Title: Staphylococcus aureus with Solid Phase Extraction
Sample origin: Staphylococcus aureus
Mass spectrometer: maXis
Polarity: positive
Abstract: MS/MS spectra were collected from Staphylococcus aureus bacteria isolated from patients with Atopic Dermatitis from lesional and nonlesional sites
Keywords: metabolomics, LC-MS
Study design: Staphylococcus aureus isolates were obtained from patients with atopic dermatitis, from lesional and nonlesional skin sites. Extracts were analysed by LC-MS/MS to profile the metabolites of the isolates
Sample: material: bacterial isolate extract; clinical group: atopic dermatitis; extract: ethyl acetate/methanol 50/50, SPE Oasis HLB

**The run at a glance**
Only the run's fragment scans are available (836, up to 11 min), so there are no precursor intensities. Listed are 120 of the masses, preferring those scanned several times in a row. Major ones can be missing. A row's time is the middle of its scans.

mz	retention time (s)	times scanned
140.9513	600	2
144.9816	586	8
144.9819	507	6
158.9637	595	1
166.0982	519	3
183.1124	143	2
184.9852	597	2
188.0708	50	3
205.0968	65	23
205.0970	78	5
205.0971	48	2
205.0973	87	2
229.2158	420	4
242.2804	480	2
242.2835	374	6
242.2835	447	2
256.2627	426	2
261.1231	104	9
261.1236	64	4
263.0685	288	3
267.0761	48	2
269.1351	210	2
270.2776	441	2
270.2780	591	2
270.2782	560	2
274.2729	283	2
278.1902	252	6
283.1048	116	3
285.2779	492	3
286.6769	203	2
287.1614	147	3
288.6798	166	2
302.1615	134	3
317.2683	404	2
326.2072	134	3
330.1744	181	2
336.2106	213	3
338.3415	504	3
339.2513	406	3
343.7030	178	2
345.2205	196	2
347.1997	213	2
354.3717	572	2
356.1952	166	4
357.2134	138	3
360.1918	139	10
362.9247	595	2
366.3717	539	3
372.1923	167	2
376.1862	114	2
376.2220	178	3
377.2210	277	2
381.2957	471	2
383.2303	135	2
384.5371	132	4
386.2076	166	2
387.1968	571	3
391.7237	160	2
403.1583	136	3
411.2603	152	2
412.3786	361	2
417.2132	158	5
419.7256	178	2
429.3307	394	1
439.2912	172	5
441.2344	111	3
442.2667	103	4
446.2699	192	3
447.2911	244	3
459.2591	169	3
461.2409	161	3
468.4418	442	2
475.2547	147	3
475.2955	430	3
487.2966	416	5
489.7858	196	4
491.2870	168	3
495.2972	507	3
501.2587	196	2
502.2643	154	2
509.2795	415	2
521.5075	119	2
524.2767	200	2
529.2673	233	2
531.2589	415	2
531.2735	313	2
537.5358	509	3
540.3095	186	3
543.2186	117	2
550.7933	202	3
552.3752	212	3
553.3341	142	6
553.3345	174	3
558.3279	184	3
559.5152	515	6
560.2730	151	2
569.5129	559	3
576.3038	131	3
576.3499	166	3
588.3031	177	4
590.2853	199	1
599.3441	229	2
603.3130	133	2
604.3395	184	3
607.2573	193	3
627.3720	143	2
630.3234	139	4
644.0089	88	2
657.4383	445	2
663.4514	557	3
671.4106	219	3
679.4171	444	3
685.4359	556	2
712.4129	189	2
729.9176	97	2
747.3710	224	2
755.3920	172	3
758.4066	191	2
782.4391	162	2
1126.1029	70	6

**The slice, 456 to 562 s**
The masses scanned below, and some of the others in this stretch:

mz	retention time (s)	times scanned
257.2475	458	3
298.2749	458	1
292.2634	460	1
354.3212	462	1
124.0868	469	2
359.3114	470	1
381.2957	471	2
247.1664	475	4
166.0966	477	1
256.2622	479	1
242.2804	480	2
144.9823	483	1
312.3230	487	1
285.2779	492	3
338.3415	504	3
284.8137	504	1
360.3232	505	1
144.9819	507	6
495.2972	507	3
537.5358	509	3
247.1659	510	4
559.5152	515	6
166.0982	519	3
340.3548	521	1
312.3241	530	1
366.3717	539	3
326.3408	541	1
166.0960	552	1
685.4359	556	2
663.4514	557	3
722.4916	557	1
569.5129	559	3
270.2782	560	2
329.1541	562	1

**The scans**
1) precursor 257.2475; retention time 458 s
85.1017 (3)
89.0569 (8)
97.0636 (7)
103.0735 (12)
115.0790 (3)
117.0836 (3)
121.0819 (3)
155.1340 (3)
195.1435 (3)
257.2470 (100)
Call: Tentatively Ethyl myristate, CCCCCCCCCCCCCC(=O)OCC or a related isomer (C16H32O2, [M+H]+).

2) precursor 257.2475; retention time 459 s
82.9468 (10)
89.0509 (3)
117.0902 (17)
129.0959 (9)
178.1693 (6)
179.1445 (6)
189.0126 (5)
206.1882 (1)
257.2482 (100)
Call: Ion formula C16H33O2+; adduct and structure open. This scan alone may not settle the call.

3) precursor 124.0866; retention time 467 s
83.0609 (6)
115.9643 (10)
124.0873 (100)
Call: Tentative composition C6H10N3+. This scan alone may not settle the call.

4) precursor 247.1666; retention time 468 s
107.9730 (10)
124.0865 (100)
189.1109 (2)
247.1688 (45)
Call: Ion formula C12H19N6+; adduct and structure open. This scan alone may not settle the call.
Peaks:
- 124.0865 C6H10N3+

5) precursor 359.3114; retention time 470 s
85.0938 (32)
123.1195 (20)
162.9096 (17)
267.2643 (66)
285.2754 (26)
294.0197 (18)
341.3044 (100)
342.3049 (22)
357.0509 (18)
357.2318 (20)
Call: Likely the lipid MG 18:0 (C21H42O4, [M+H]+).
Peaks:
- 267.2643 C18H35O+ (loss of C3H8O3)
- 285.2754 C18H37O2+ (loss of C3H6O2)
- 341.3044 C21H41O3+ (loss of H2O)

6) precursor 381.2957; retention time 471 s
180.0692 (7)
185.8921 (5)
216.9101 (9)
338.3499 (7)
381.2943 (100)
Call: Elutes with scan 5, and the two masses fit one molecule, C21H42O4, as [M+H]+ there and [M+Na]+ here. The ion is then C21H42NaO4+.

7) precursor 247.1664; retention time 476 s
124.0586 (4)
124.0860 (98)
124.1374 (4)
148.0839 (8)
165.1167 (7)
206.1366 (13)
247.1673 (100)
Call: Tentative composition C12H19N6+. This scan alone may not settle the call.
Peaks:
- 124.0860 C6H10N3+
- 247.1673 C12H19N6+ precursor

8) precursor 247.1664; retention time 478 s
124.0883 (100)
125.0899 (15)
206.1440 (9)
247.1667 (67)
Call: Tentative composition C12H19N6+. This scan alone may not settle the call.

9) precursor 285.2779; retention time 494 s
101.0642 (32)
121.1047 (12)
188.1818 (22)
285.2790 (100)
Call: Tentative composition C18H37O2+.

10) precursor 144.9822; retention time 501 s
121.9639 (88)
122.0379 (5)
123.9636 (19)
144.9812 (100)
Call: Ion formula C5H2N2NaS+; adduct and structure open. This scan alone may not settle the call.

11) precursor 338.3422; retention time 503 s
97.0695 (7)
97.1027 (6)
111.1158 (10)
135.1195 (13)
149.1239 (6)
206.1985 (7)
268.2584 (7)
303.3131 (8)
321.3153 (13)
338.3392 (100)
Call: Ion formula C22H44NO+; adduct and structure open. This scan alone may not settle the call.

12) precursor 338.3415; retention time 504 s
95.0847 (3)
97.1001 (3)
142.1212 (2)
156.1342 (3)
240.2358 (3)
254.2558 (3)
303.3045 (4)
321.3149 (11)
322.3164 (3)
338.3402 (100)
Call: Tentatively the lipid FA 22:1 amide (C22H43NO, [M+H]+).
Peaks:
- 95.0847 C7H11+
- 97.1001 C7H13+
- 142.1212 C8H16NO+
- 303.3045 C22H39+ (loss of H2O + NH3)
- 321.3149 C22H41O+ (loss of NH3)
- 338.3402 C22H44NO+ precursor

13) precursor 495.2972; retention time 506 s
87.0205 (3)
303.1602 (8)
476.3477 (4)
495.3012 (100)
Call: Ion formula C29H45NaO3P+; adduct and structure open. This ion alone may not settle the call.

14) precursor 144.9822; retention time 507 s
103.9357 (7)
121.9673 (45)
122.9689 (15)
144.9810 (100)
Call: Tentative composition C5H2N2NaS+. This scan alone may not settle the call.

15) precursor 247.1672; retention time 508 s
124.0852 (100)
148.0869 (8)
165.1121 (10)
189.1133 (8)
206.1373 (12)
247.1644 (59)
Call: Tentative composition C12H19N6+. This scan alone may not settle the call.
Peaks:
- 124.0852 C6H10N3+
- 148.0869 C8H10N3+ (loss of C4H9N3)
- 165.1121 C8H13N4+ (loss of C4H6N2)
- 189.1133 C10H13N4+ (loss of C2H6N2)
- 206.1373 C10H16N5+ (loss of C2H3N)
- 247.1644 C12H19N6+ precursor

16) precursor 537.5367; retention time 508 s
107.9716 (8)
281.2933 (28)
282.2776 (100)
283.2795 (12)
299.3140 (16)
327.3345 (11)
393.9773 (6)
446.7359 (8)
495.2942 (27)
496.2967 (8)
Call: Tentatively N-[2-(hexadecanoylamino)ethyl]hexadecanamide, CCCCCCCCCCCCCCCC(=O)NCCNC(=O)CCCCCCCCCCCCCCC or a related isomer (C34H68N2O2, [M+H]+). Class: Fatty Acyls. This scan alone may not settle the call.
Peaks:
- 281.2933 C18H37N2+
- 282.2776 C18H36NO+
- 327.3345 C20H43N2O+

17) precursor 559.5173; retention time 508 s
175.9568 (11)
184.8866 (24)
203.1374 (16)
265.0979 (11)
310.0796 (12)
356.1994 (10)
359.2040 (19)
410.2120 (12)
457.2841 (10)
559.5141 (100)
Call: Tentative composition C34H68N2NaO2+. This ion alone may not settle the call.

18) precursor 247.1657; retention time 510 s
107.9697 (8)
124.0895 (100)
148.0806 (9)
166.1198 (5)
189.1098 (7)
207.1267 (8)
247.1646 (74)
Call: Tentative composition C12H19N6+. This scan alone may not settle the call. Much of the strong signal is not assigned to this ion.

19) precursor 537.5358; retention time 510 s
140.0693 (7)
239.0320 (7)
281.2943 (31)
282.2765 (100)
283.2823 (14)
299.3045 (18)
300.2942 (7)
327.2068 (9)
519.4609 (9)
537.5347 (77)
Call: Tentatively N-[2-(hexadecanoylamino)ethyl]hexadecanamide, CCCCCCCCCCCCCCCC(=O)NCCNC(=O)CCCCCCCCCCCCCCC or a related isomer (C34H68N2O2, [M+H]+). Class: Fatty Acyls.
Peaks:
- 140.0693 C7H10NO2+
- 281.2943 C18H37N2+
- 282.2765 C18H36NO+
- 299.3045 C18H39N2O+
- 537.5347 C34H69N2O2+ precursor

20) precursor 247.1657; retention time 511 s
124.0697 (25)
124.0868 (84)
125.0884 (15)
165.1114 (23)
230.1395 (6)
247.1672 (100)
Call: Tentative composition C12H19N6+. This scan alone may not settle the call.
Peaks:
- 124.0868 C6H10N3+
- 165.1114 C8H13N4+ (loss of C4H6N2)
- 230.1395 C12H16N5+ (loss of NH3)
- 247.1672 C12H19N6+ precursor

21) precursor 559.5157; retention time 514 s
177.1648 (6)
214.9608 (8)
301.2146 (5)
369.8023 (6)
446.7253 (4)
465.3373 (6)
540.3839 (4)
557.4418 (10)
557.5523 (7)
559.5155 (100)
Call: Tentative composition C34H68N2NaO2+. This ion alone may not settle the call.

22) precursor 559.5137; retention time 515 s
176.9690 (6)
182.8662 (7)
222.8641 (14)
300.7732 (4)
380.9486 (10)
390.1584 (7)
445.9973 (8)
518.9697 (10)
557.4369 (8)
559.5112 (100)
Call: Tentative composition C34H68N2NaO2+. This ion alone may not settle the call.

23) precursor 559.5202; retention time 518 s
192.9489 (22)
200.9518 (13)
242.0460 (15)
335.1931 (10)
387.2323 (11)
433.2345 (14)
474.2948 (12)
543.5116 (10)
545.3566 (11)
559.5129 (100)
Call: Tentative composition C34H68N2NaO2+. This ion alone may not settle the call.

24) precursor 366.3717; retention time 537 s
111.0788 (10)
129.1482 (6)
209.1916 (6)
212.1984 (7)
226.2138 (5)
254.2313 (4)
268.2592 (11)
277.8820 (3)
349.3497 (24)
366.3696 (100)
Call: Tentative composition C24H48NO+.

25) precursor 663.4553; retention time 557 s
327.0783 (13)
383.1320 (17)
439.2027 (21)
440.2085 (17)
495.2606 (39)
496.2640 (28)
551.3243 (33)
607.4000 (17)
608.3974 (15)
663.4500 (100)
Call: Likely formula C42H63O4P ([M+H]+, ion C42H64O4P+).

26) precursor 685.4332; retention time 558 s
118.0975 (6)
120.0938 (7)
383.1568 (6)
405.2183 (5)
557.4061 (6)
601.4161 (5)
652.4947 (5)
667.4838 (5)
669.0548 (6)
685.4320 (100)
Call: Elutes with scan 25, and the two masses fit one molecule, C42H63O4P, as [M+H]+ there and [M+Na]+ here. That would make the ion C42H63NaO4P+.

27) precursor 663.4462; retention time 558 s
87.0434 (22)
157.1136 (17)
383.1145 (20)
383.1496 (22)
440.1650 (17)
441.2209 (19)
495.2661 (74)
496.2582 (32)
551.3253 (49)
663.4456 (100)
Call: Likely formula C42H63O4P ([M+H]+, ion C42H64O4P+). This scan alone may not settle the call.
Possible structures for C42H63O4P [M+H]+ (probability):
- Tris(2,4-di-tert-butylphenyl)phosphate, CC(C)(C)c1ccc(OP(=O)(Oc2ccc(C(C)(C)C)cc2C(C)(C)C)Oc2ccc(C(C)(C)C)cc2C(C)(C)C)c(C(C)(C)C)c1: 31%
- tris(2,5-ditert-butylphenyl) phosphate, CC(C)(C)c1ccc(C(C)(C)C)c(OP(=O)(Oc2cc(C(C)(C)C)ccc2C(C)(C)C)Oc2cc(C(C)(C)C)ccc2C(C)(C)C)c1: 3%
- something else: 66%
Peaks:
- 441.2209 C26H34O4P+
- 495.2661 C30H40O4P+
- 551.3253 C34H48O4P+
- 663.4456 C42H64O4P+ precursor

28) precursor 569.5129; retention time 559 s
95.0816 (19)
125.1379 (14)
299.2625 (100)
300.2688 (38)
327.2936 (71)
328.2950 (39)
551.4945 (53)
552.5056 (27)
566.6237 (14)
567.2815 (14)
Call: Ion formula C35H69O5+; adduct and structure open. This scan alone may not settle the call. Much of the strong signal is not assigned to this ion.

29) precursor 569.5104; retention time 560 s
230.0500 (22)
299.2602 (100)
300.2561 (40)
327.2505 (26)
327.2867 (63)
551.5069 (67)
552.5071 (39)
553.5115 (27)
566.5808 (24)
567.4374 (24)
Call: Likely formula C35H68O5 ([M+H]+, ion C35H69O5+). This scan alone may not settle the call.
Peaks:
- 299.2602 C18H35O3+
- 327.2505 C19H35O4+
- 327.2867 C20H39O3+
- 551.5069 C35H67O4+ (loss of H2O)

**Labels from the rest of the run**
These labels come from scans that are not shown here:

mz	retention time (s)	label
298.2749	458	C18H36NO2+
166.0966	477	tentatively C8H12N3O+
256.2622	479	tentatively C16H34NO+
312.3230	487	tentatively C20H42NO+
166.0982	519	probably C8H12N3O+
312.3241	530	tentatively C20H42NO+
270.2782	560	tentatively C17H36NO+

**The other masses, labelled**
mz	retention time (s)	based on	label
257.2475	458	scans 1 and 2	tentatively Ethyl myristate or an isomer, C16H32O2 [M+H]+
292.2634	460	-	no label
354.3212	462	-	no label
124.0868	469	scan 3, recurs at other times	tentatively C6H10N3+ (perhaps background, or a peak's tail)
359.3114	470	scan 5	likely MG 18:0, C21H42O4 [M+H]+
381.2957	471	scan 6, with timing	probably [M+Na]+ of the molecule that gives 359.3114 (likely MG 18:0)
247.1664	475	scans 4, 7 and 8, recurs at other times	probably C12H19N6+ (perhaps background, or a peak's tail)
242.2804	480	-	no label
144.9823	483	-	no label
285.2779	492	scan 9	tentatively C18H37O2+
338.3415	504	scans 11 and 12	tentatively FA 22:1 amide, C22H43NO [M+H]+, usually a lab contaminant
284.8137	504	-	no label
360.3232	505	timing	probably [M+Na]+ of the molecule that gives 338.3415 (tentatively FA 22:1 amide), usually a lab contaminant
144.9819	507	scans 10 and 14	probably C5H2N2NaS+
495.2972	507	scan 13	probably C29H45NaO3P+
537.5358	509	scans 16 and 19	tentatively N-[2-(hexadecanoylamino)ethyl]hexadecanamide or an isomer, C34H68N2O2 [M+H]+, usually a lab contaminant
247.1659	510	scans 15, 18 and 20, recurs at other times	tentatively C12H19N6+ (perhaps background, or a peak's tail)
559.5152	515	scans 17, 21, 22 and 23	tentatively C34H68N2NaO2+
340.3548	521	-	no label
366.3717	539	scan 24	tentatively C24H48NO+
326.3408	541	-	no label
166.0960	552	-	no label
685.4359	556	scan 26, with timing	probably [M+Na]+ of the molecule that gives 663.4514 (C42H63O4P)
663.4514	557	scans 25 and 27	probably C42H63O4P [M+H]+
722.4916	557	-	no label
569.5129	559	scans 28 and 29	probably C35H68O5 [M+H]+
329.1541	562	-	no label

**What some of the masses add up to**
- At 470 s, 2 masses probably come from one molecule, likely MG 18:0 (C21H42O4): 359.3114 [M+H]+ and 381.2957 [M+Na]+.
- At 504 s, 2 masses probably come from one molecule, tentatively FA 22:1 amide (C22H43NO), usually a lab contaminant: 338.3415 [M+H]+ and 360.3232 [M+Na]+.
- At 557 s, 2 masses probably come from one molecule, C42H63O4P: 663.4514 [M+H]+ and 685.4359 [M+Na]+.